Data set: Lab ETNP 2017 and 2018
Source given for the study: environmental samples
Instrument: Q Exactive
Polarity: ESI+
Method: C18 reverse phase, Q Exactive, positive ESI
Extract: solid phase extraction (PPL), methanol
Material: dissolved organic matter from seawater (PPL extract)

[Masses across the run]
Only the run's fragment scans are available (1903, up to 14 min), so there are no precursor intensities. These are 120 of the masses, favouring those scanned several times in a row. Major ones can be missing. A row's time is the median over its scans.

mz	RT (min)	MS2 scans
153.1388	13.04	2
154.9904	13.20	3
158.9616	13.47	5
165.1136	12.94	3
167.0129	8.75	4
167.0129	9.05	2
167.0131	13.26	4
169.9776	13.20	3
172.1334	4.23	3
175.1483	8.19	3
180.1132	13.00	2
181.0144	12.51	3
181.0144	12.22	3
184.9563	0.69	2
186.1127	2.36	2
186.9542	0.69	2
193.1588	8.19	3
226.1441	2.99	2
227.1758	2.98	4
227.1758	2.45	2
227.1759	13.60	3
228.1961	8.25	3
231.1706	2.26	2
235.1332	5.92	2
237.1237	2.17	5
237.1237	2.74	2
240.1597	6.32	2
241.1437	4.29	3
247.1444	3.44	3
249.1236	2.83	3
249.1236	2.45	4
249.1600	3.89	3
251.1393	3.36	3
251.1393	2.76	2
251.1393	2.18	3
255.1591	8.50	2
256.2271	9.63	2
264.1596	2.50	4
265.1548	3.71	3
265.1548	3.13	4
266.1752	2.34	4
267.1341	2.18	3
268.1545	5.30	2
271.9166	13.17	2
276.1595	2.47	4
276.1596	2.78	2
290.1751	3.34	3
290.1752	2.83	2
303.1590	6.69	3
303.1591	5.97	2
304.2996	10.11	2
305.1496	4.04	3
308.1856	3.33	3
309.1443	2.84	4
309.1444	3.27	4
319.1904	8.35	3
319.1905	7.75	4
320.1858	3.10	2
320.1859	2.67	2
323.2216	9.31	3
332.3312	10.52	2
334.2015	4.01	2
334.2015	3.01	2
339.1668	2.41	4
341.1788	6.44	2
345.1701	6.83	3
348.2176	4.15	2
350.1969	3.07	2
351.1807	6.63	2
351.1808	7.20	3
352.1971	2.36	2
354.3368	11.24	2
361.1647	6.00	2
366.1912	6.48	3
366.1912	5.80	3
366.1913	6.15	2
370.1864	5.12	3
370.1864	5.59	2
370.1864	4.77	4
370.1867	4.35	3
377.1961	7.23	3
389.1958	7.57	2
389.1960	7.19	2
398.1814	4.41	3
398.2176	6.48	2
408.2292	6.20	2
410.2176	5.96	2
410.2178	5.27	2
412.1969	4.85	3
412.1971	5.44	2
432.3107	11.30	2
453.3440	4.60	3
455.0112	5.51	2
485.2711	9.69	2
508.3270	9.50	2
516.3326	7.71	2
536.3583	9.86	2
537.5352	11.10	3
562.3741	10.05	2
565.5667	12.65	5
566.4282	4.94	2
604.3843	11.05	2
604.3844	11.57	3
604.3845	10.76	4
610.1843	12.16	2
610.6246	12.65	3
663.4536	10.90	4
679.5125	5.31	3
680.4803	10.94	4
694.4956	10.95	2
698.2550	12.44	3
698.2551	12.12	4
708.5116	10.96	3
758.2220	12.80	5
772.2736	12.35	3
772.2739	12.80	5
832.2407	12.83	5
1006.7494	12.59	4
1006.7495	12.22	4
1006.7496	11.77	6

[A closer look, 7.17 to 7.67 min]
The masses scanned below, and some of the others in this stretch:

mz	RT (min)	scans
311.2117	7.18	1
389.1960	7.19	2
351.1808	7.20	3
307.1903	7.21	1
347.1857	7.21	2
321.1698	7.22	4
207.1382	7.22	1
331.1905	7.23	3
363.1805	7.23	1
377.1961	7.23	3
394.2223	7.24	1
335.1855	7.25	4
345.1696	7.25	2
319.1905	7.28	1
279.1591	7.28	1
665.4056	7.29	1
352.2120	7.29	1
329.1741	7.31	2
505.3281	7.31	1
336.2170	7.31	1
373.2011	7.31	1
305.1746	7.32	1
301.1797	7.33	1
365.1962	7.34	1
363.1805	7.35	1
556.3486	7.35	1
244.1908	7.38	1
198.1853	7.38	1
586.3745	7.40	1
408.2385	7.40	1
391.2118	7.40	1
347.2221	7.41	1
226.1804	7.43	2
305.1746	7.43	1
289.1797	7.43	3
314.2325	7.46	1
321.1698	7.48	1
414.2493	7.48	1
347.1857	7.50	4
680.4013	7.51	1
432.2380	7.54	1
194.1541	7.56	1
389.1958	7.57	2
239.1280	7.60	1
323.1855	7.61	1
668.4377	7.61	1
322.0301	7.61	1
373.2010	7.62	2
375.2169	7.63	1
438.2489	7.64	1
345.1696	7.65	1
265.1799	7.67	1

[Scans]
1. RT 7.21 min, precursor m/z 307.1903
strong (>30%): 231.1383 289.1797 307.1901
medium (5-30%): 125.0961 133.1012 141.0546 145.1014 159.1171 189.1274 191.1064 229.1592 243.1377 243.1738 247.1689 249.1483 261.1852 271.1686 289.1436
Ion formula C18H27O4+; adduct and structure open.
Annotated peaks:
- 125.0961 = C8H13O+
- 133.1012 = C10H13+
- 141.0546 = C7H9O3+
- 145.1014 = C11H13+
- 159.1171 = C12H15+
- 189.1274 = C13H17O+
- 191.1064 = C12H15O2+
- 229.1592 = C16H21O+
- 231.1383 = C15H19O2+
- 243.1377 = C16H19O2+
- 243.1738 = C17H23O+
- 247.1689 = C16H23O2+
- 249.1483 = C15H21O3+
- 261.1852 = C17H25O2+
- 271.1686 = C18H23O2+
- 289.1797 = C18H25O3+
- 307.1901 = precursor

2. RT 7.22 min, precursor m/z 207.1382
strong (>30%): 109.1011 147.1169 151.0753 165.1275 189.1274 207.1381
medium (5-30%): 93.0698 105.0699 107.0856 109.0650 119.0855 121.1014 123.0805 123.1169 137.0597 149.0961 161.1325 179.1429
Ion formula C13H19O2+; adduct and structure open.
Annotated peaks:
- 93.0698 = C7H9+
- 105.0699 = C8H9+
- 107.0856 = C8H11+
- 109.0650 = C7H9O+
- 109.1011 = C8H13+
- 119.0855 = C9H11+
- 121.1014 = C9H13+
- 123.0805 = C8H11O+
- 123.1169 = C9H15+
- 137.0597 = C8H9O2+
- 147.1169 = C11H15+
- 149.0961 = C10H13O+
- 151.0753 = C9H11O2+
- 161.1325 = C12H17+
- 165.1275 = C11H17O+
- 179.1429 = C12H19O+
- 189.1274 = C13H17O+
- 207.1381 = precursor

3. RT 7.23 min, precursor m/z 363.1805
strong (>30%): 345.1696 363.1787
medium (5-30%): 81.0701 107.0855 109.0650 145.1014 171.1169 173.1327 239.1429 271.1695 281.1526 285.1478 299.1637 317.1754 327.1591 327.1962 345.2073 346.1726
Ion formula C20H27O6+; adduct and structure open.
Annotated peaks:
- 81.0701 = C6H9+
- 107.0855 = C8H11+
- 109.0650 = C7H9O+
- 145.1014 = C11H13+
- 171.1169 = C13H15+
- 173.1327 = C13H17+
- 239.1429 = C17H19O+
- 271.1695 = C18H23O2+
- 281.1526 = C19H21O2+
- 285.1478 = C18H21O3+
- 299.1637 = C19H23O3+
- 317.1754 = C19H25O4+
- 327.1591 = C20H23O4+
- 345.1696 = C20H25O5+
- 363.1787 = precursor

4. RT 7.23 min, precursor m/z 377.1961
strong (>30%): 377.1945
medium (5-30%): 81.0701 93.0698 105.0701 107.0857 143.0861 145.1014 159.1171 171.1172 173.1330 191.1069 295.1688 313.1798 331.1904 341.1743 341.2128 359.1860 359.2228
Ion formula C21H29O6+; adduct and structure open. Likely class: Prenol lipids.
Annotated peaks:
- 81.0701 = C6H9+
- 93.0698 = C7H9+
- 105.0701 = C8H9+
- 107.0857 = C8H11+
- 143.0861 = C11H11+
- 145.1014 = C11H13+
- 159.1171 = C12H15+
- 171.1172 = C13H15+
- 173.1330 = C13H17+
- 191.1069 = C12H15O2+
- 295.1688 = C20H23O2+
- 313.1798 = C20H25O3+
- 331.1904 = C20H27O4+
- 341.1743 = C21H25O4+
- 359.1860 = C21H27O5+
- 377.1945 = precursor

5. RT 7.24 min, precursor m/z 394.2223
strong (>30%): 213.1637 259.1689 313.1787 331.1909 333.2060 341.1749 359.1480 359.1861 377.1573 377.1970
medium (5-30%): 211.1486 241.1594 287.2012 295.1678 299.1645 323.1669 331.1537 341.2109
Ion C21H32NO6+, likely [M+NH4]+ of C21H28O6; structure open.
Annotated peaks:
- 211.1486 = C16H19+
- 213.1637 = C16H21+
- 241.1594 = C17H21O+
- 259.1689 = C17H23O2+
- 287.2012 = C19H27O2+
- 299.1645 = C19H23O3+
- 313.1787 = C20H25O3+
- 331.1537 = C19H23O5+
- 331.1909 = C20H27O4+
- 333.2060 = C20H29O4+
- 341.1749 = C21H25O4+
- 359.1861 = C21H27O5+
- 377.1970 = C21H29O6+

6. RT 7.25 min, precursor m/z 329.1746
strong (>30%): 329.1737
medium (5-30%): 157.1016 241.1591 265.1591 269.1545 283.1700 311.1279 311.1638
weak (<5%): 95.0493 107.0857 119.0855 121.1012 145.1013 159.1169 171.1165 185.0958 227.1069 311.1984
Ion formula C20H25O4+; adduct and structure open.
Annotated peaks:
- 95.0493 = C6H7O+
- 107.0857 = C8H11+
- 119.0855 = C9H11+
- 121.1012 = C9H13+
- 145.1013 = C11H13+
- 157.1016 = C12H13+
- 159.1169 = C12H15+
- 171.1165 = C13H15+
- 185.0958 = C13H13O+
- 227.1069 = C15H15O2+
- 241.1591 = C17H21O+
- 265.1591 = C19H21O+
- 269.1545 = C18H21O2+
- 283.1700 = C19H23O2+
- 311.1638 = C20H23O3+
- 329.1737 = precursor

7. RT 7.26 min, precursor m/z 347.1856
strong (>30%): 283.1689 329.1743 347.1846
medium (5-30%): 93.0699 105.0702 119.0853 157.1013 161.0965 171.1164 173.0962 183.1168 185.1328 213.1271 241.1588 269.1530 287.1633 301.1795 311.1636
Ion formula C20H27O5+; adduct and structure open.
Annotated peaks:
- 93.0699 = C7H9+
- 105.0702 = C8H9+
- 119.0853 = C9H11+
- 157.1013 = C12H13+
- 161.0965 = C11H13O+
- 171.1164 = C13H15+
- 173.0962 = C12H13O+
- 183.1168 = C14H15+
- 185.1328 = C14H17+
- 213.1271 = C15H17O+
- 241.1588 = C17H21O+
- 269.1530 = C18H21O2+
- 283.1689 = C19H23O2+
- 287.1633 = C18H23O3+
- 301.1795 = C19H25O3+
- 311.1636 = C20H23O3+
- 329.1743 = C20H25O4+
- 347.1846 = precursor

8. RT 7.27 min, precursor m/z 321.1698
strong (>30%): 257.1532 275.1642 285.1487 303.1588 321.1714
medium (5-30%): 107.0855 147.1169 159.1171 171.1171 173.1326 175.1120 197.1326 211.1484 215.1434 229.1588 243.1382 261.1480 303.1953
Ion C18H25O5+, likely [M+H]+ of C18H24O5; structure open.
Annotated peaks:
- 107.0855 = C8H11+
- 147.1169 = C11H15+
- 159.1171 = C12H15+
- 171.1171 = C13H15+
- 173.1326 = C13H17+
- 175.1120 = C12H15O+
- 197.1326 = C15H17+
- 211.1484 = C16H19+
- 215.1434 = C15H19O+
- 229.1588 = C16H21O+
- 243.1382 = C16H19O2+
- 257.1532 = C17H21O2+
- 261.1480 = C16H21O3+
- 275.1642 = C17H23O3+
- 285.1487 = C18H21O3+
- 303.1588 = C18H23O4+
- 321.1714 = precursor

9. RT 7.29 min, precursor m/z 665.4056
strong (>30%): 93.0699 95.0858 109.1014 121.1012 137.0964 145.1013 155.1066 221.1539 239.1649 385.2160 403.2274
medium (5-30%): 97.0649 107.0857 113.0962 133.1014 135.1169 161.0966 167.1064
Best ion formula, uncertain: C40H57O8+.
Annotated peaks:
- 93.0699 = C7H9+
- 95.0858 = C7H11+
- 97.0649 = C6H9O+
- 107.0857 = C8H11+
- 109.1014 = C8H13+
- 113.0962 = C7H13O+
- 121.1012 = C9H13+
- 133.1014 = C10H13+
- 135.1169 = C10H15+
- 137.0964 = C9H13O+
- 145.1013 = C11H13+
- 155.1066 = C9H15O2+
- 161.0966 = C11H13O+
- 167.1064 = C10H15O2+
- 221.1539 = C14H21O2+
- 239.1649 = C14H23O3+
- 385.2160 = C27H29O2+
- 403.2274 = C27H31O3+

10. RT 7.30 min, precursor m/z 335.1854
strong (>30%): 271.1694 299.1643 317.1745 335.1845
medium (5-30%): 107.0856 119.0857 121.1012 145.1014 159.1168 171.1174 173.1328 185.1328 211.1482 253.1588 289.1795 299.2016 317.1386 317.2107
Ion formula C19H27O5+; adduct and structure open.
Annotated peaks:
- 107.0856 = C8H11+
- 119.0857 = C9H11+
- 121.1012 = C9H13+
- 145.1014 = C11H13+
- 159.1168 = C12H15+
- 171.1174 = C13H15+
- 173.1328 = C13H17+
- 185.1328 = C14H17+
- 211.1482 = C16H19+
- 253.1588 = C18H21O+
- 271.1694 = C18H23O2+
- 289.1795 = C18H25O3+
- 299.1643 = C19H23O3+
- 317.1745 = C19H25O4+
- 335.1845 = precursor

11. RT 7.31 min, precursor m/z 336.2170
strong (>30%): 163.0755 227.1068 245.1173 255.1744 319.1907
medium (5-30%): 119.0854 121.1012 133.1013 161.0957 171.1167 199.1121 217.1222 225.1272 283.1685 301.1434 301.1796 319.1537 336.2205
Ion C19H30NO4+, likely [M+NH4]+ of C19H26O4; structure open.
Annotated peaks:
- 119.0854 = C9H11+
- 121.1012 = C9H13+
- 133.1013 = C10H13+
- 161.0957 = C11H13O+
- 163.0755 = C10H11O2+
- 171.1167 = C13H15+
- 217.1222 = C14H17O2+
- 225.1272 = C16H17O+
- 255.1744 = C18H23O+
- 283.1685 = C19H23O2+
- 301.1796 = C19H25O3+
- 319.1907 = C19H27O4+
- 336.2205 = precursor

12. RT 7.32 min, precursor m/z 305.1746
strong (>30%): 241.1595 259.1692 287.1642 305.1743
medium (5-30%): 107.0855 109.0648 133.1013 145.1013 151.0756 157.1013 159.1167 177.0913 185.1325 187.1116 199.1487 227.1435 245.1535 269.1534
Ion formula C18H25O4+; adduct and structure open.
Annotated peaks:
- 107.0855 = C8H11+
- 109.0648 = C7H9O+
- 133.1013 = C10H13+
- 145.1013 = C11H13+
- 151.0756 = C9H11O2+
- 157.1013 = C12H13+
- 159.1167 = C12H15+
- 177.0913 = C11H13O2+
- 185.1325 = C14H17+
- 187.1116 = C13H15O+
- 199.1487 = C15H19+
- 227.1435 = C16H19O+
- 241.1595 = C17H21O+
- 245.1535 = C16H21O2+
- 259.1692 = C17H23O2+
- 269.1534 = C18H21O2+
- 287.1642 = C18H23O3+
- 305.1743 = precursor

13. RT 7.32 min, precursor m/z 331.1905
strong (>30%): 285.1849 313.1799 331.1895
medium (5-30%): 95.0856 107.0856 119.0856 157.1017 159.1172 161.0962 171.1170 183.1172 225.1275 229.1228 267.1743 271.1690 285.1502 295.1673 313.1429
Ion formula C20H27O4+; adduct and structure open.
Annotated peaks:
- 95.0856 = C7H11+
- 107.0856 = C8H11+
- 119.0856 = C9H11+
- 157.1017 = C12H13+
- 159.1172 = C12H15+
- 161.0962 = C11H13O+
- 171.1170 = C13H15+
- 183.1172 = C14H15+
- 225.1275 = C16H17O+
- 229.1228 = C15H17O2+
- 267.1743 = C19H23O+
- 271.1690 = C18H23O2+
- 285.1849 = C19H25O2+
- 313.1799 = C20H25O3+
- 331.1895 = precursor

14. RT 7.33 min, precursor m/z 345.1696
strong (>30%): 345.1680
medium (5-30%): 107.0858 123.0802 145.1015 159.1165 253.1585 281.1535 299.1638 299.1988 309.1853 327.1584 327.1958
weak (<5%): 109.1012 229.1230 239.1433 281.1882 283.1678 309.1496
Ion formula C20H25O5+; adduct and structure open.
Annotated peaks:
- 107.0858 = C8H11+
- 109.1012 = C8H13+
- 123.0802 = C8H11O+
- 145.1015 = C11H13+
- 159.1165 = C12H15+
- 229.1230 = C15H17O2+
- 239.1433 = C17H19O+
- 253.1585 = C18H21O+
- 281.1535 = C19H21O2+
- 299.1638 = C19H23O3+
- 309.1496 = C20H21O3+
- 327.1584 = C20H23O4+
- 345.1680 = precursor

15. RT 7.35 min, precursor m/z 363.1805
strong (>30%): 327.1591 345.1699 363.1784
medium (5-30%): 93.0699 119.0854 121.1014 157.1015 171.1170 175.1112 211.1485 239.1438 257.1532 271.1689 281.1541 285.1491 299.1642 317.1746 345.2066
Ion C20H27O6+, likely [M+H]+ of C20H26O6; structure open.
Annotated peaks:
- 93.0699 = C7H9+
- 119.0854 = C9H11+
- 121.1014 = C9H13+
- 157.1015 = C12H13+
- 171.1170 = C13H15+
- 175.1112 = C12H15O+
- 211.1485 = C16H19+
- 239.1438 = C17H19O+
- 257.1532 = C17H21O2+
- 271.1689 = C18H23O2+
- 281.1541 = C19H21O2+
- 285.1491 = C18H21O3+
- 299.1642 = C19H23O3+
- 317.1746 = C19H25O4+
- 327.1591 = C20H23O4+
- 345.1699 = C20H25O5+
- 363.1784 = precursor

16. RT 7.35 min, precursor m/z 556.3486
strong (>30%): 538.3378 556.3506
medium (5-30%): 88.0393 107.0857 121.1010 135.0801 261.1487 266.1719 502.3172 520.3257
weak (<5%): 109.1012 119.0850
Best ion formula, uncertain: C29H50NO9+.
Annotated peaks:
- 88.0393 = C3H6NO2+
- 107.0857 = C8H11+
- 109.1012 = C8H13+
- 119.0850 = C9H11+
- 121.1010 = C9H13+
- 135.0801 = C9H11O+
- 261.1487 = C16H21O3+
- 502.3172 = C29H44NO6+
- 520.3257 = C29H46NO7+
- 538.3378 = C29H48NO8+
- 556.3506 = precursor

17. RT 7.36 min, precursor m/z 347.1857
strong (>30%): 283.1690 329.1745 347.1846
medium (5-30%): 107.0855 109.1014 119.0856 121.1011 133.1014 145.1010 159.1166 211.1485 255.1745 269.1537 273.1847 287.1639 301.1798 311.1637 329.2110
Precursor ion composition C20H27O5+; no structure assigned.
Annotated peaks:
- 107.0855 = C8H11+
- 109.1014 = C8H13+
- 119.0856 = C9H11+
- 121.1011 = C9H13+
- 133.1014 = C10H13+
- 145.1010 = C11H13+
- 159.1166 = C12H15+
- 211.1485 = C16H19+
- 255.1745 = C18H23O+
- 269.1537 = C18H21O2+
- 273.1847 = C18H25O2+
- 283.1690 = C19H23O2+
- 287.1639 = C18H23O3+
- 301.1798 = C19H25O3+
- 311.1637 = C20H23O3+
- 329.1745 = C20H25O4+
- 347.1846 = precursor

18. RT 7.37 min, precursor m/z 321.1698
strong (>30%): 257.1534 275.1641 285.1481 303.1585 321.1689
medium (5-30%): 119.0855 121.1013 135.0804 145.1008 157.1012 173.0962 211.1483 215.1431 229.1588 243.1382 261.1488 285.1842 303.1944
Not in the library, but it fragments like Burrodin (C=C1C(=O)OC2CC(C)C3C(O)CC(=O)C3(C)CC12) offset by +56.0262 = +C3H4O. Formula C18H24O5, [M+H]+. Treat the relationship as a lead only.
Annotated peaks:
- 119.0855 = C9H11+
- 121.1013 = C9H13+
- 135.0804 = C9H11O+
- 145.1008 = C11H13+
- 157.1012 = C12H13+
- 173.0962 = C12H13O+
- 215.1431 = C15H19O+
- 229.1588 = C16H21O+
- 243.1382 = C16H19O2+
- 257.1534 = C17H21O2+
- 261.1488 = C16H21O3+
- 275.1641 = C17H23O3+
- 285.1481 = C18H21O3+
- 303.1585 = C18H23O4+
- 321.1689 = precursor

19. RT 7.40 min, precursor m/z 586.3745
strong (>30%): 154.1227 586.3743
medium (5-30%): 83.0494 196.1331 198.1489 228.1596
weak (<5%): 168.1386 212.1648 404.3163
Tentative formulas, best first: C34H52NO7+ 0.82. Assuming C34H52NO7+: fragments: 404.3163 C25H42NO3+, 228.1596 C12H22NO3+, 212.1648 C12H22NO2+, 198.1489 C11H20NO2+, 196.1331 C11H18NO2+, 168.1386 C10H18NO+, 154.1227 C9H16NO+, 83.0494 C5H7O+.

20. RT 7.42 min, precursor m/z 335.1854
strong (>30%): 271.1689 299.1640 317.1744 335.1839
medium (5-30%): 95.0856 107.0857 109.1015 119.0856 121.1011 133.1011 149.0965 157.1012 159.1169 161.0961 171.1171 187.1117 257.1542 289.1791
Ion formula C19H27O5+; adduct and structure open.
Annotated peaks:
- 95.0856 = C7H11+
- 107.0857 = C8H11+
- 109.1015 = C8H13+
- 119.0856 = C9H11+
- 121.1011 = C9H13+
- 133.1011 = C10H13+
- 149.0965 = C10H13O+
- 157.1012 = C12H13+
- 159.1169 = C12H15+
- 161.0961 = C11H13O+
- 171.1171 = C13H15+
- 187.1117 = C13H15O+
- 257.1542 = C17H21O2+
- 271.1689 = C18H23O2+
- 289.1791 = C18H25O3+
- 299.1640 = C19H23O3+
- 317.1744 = C19H25O4+
- 335.1839 = precursor

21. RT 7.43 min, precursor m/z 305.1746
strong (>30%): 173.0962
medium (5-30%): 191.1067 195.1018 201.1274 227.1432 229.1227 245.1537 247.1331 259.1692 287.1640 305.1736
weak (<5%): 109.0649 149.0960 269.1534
Ion formula C18H25O4+; adduct and structure open.
Annotated peaks:
- 109.0649 = C7H9O+
- 149.0960 = C10H13O+
- 173.0962 = C12H13O+
- 191.1067 = C12H15O2+
- 195.1018 = C11H15O3+
- 201.1274 = C14H17O+
- 227.1432 = C16H19O+
- 229.1227 = C15H17O2+
- 245.1537 = C16H21O2+
- 247.1331 = C15H19O3+
- 259.1692 = C17H23O2+
- 269.1534 = C18H21O2+
- 287.1640 = C18H23O3+
- 305.1736 = precursor

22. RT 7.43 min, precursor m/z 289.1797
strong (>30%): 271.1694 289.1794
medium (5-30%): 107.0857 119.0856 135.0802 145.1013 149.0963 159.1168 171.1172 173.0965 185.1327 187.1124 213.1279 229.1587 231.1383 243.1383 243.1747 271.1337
Ion formula C18H25O3+; adduct and structure open.
Annotated peaks:
- 107.0857 = C8H11+
- 119.0856 = C9H11+
- 135.0802 = C9H11O+
- 145.1013 = C11H13+
- 149.0963 = C10H13O+
- 159.1168 = C12H15+
- 171.1172 = C13H15+
- 173.0965 = C12H13O+
- 185.1327 = C14H17+
- 187.1124 = C13H15O+
- 213.1279 = C15H17O+
- 229.1587 = C16H21O+
- 231.1383 = C15H19O2+
- 243.1383 = C16H19O2+
- 243.1747 = C17H23O+
- 271.1694 = C18H23O2+
- 289.1794 = precursor

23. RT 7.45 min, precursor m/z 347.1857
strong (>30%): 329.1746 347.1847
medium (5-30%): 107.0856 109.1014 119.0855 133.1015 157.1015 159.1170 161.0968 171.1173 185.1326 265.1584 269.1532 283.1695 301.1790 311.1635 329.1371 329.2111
Ion formula C20H27O5+; adduct and structure open.
Annotated peaks:
- 107.0856 = C8H11+
- 109.1014 = C8H13+
- 119.0855 = C9H11+
- 133.1015 = C10H13+
- 157.1015 = C12H13+
- 159.1170 = C12H15+
- 161.0968 = C11H13O+
- 171.1173 = C13H15+
- 185.1326 = C14H17+
- 265.1584 = C19H21O+
- 269.1532 = C18H21O2+
- 283.1695 = C19H23O2+
- 301.1790 = C19H25O3+
- 311.1635 = C20H23O3+
- 329.1746 = C20H25O4+
- 347.1847 = precursor

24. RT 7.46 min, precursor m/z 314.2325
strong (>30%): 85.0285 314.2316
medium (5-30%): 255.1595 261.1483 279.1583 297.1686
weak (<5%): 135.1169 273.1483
Ion formula C17H32NO4+; adduct and structure open. Likely class: Fatty Acyls.
Annotated peaks:
- 85.0285 = C4H5O2+
- 135.1169 = C10H15+
- 255.1595 = C14H23O4+
- 314.2316 = precursor

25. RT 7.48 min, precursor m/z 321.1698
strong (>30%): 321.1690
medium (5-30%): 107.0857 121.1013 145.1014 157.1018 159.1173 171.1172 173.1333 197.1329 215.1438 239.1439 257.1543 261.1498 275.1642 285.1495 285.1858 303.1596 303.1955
Ion C18H25O5+, likely [M+H]+ of C18H24O5; structure open.
Annotated peaks:
- 107.0857 = C8H11+
- 121.1013 = C9H13+
- 145.1014 = C11H13+
- 157.1018 = C12H13+
- 159.1173 = C12H15+
- 171.1172 = C13H15+
- 173.1333 = C13H17+
- 197.1329 = C15H17+
- 215.1438 = C15H19O+
- 239.1439 = C17H19O+
- 257.1543 = C17H21O2+
- 261.1498 = C16H21O3+
- 275.1642 = C17H23O3+
- 285.1495 = C18H21O3+
- 303.1596 = C18H23O4+
- 321.1690 = precursor

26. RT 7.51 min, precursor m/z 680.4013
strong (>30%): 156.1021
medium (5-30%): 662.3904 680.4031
Best ion formula, uncertain: C36H58NO11+.
Annotated peaks:
- 156.1021 = C8H14NO2+
- 662.3904 = C36H56NO10+
- 680.4031 = precursor

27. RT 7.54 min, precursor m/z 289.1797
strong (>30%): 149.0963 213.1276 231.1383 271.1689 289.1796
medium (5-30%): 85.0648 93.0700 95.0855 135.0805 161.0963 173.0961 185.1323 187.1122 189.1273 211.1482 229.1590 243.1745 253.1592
Ion formula C18H25O3+; adduct and structure open.
Annotated peaks:
- 85.0648 = C5H9O+
- 93.0700 = C7H9+
- 95.0855 = C7H11+
- 135.0805 = C9H11O+
- 149.0963 = C10H13O+
- 161.0963 = C11H13O+
- 173.0961 = C12H13O+
- 185.1323 = C14H17+
- 187.1122 = C13H15O+
- 189.1273 = C13H17O+
- 211.1482 = C16H19+
- 213.1276 = C15H17O+
- 229.1590 = C16H21O+
- 231.1383 = C15H19O2+
- 243.1745 = C17H23O+
- 253.1592 = C18H21O+
- 271.1689 = C18H23O2+
- 289.1796 = precursor

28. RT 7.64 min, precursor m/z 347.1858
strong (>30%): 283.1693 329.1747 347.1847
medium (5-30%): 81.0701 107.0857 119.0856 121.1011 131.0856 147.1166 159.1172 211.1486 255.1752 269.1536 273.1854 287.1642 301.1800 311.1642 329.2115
Ion formula C20H27O5+; adduct and structure open.
Annotated peaks:
- 81.0701 = C6H9+
- 107.0857 = C8H11+
- 119.0856 = C9H11+
- 121.1011 = C9H13+
- 131.0856 = C10H11+
- 147.1166 = C11H15+
- 159.1172 = C12H15+
- 211.1486 = C16H19+
- 255.1752 = C18H23O+
- 269.1536 = C18H21O2+
- 273.1854 = C18H25O2+
- 283.1693 = C19H23O2+
- 287.1642 = C18H23O3+
- 301.1800 = C19H25O3+
- 311.1642 = C20H23O3+
- 329.1747 = C20H25O4+
- 347.1847 = precursor

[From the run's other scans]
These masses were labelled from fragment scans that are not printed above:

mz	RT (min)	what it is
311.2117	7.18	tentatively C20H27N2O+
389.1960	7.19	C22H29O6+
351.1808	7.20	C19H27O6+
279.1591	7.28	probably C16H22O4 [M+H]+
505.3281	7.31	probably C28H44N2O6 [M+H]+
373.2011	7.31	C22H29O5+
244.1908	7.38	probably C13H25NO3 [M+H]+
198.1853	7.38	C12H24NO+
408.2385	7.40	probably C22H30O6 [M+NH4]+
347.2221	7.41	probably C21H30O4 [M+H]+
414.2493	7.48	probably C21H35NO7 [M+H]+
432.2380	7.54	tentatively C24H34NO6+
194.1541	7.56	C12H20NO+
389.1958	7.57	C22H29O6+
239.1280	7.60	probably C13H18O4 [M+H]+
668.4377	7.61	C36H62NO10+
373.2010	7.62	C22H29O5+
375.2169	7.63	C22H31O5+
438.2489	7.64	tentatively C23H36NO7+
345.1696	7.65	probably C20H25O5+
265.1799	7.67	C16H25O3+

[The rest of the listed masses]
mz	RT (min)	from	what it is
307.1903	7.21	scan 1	C18H27O4+
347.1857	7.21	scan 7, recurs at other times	C20H27O5+ (perhaps background, or a peak's tail)
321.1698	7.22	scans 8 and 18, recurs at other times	probably C18H24O5 [M+H]+ (perhaps background, or a peak's tail)
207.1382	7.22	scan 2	C13H19O2+
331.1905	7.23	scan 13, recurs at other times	C20H27O4+ (perhaps background, or a peak's tail)
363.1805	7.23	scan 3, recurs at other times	C20H27O6+ (perhaps background, or a peak's tail)
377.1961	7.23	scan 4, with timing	probably [M+H]+ of the molecule that gives 394.2223 (C21H28O6)
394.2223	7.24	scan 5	probably C21H28O6 [M+NH4]+
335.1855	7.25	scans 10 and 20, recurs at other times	C19H27O5+ (perhaps background, or a peak's tail)
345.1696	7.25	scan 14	C20H25O5+
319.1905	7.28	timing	probably [M+H]+ of the molecule that gives 336.2170 (C19H26O4)
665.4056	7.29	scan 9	tentatively C40H57O8+
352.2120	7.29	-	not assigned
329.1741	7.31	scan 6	C20H25O4+
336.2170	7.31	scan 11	probably C19H26O4 [M+NH4]+
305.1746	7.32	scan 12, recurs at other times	C18H25O4+ (perhaps background, or a peak's tail)
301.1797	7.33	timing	probably [M+H-H2O]+ of the molecule that gives 336.2170 (C19H26O4)
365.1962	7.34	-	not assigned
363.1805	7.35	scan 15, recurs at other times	probably C20H26O6 [M+H]+ (perhaps background, or a peak's tail)
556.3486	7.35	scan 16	tentatively C29H50NO9+
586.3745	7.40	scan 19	not assigned
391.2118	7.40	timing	probably [M+H]+ of the molecule that gives 408.2385 (C22H30O6)
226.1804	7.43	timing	probably [M+H-H2O]+ of the molecule that gives 244.1908 (C13H25NO3)
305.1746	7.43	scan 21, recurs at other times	C18H25O4+ (perhaps background, or a peak's tail)
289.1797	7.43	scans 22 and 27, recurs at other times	C18H25O3+ (perhaps background, or a peak's tail)
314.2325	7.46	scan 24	C17H32NO4+
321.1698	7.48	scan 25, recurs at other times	probably C18H24O5 [M+H]+ (perhaps background, or a peak's tail)
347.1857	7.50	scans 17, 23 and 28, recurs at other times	C20H27O5+ (perhaps background, or a peak's tail)
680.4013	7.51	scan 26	tentatively C36H58NO11+
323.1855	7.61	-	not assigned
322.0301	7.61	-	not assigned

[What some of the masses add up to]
- At 7.24 min, 2 masses probably come from one molecule, C21H28O6: 394.2223 [M+NH4]+ and 377.1961 [M+H]+.
- At 7.31 min, 3 masses probably come from one molecule, C19H26O4: 336.2170 [M+NH4]+, 319.1905 [M+H]+ and 301.1797 [M+H-H2O]+.
- At 7.38 min, 2 masses probably come from one molecule, C13H25NO3: 244.1908 [M+H]+ and 226.1804 [M+H-H2O]+.
- At 7.40 min, 2 masses probably come from one molecule, C22H30O6: 408.2385 [M+NH4]+ and 391.2118 [M+H]+.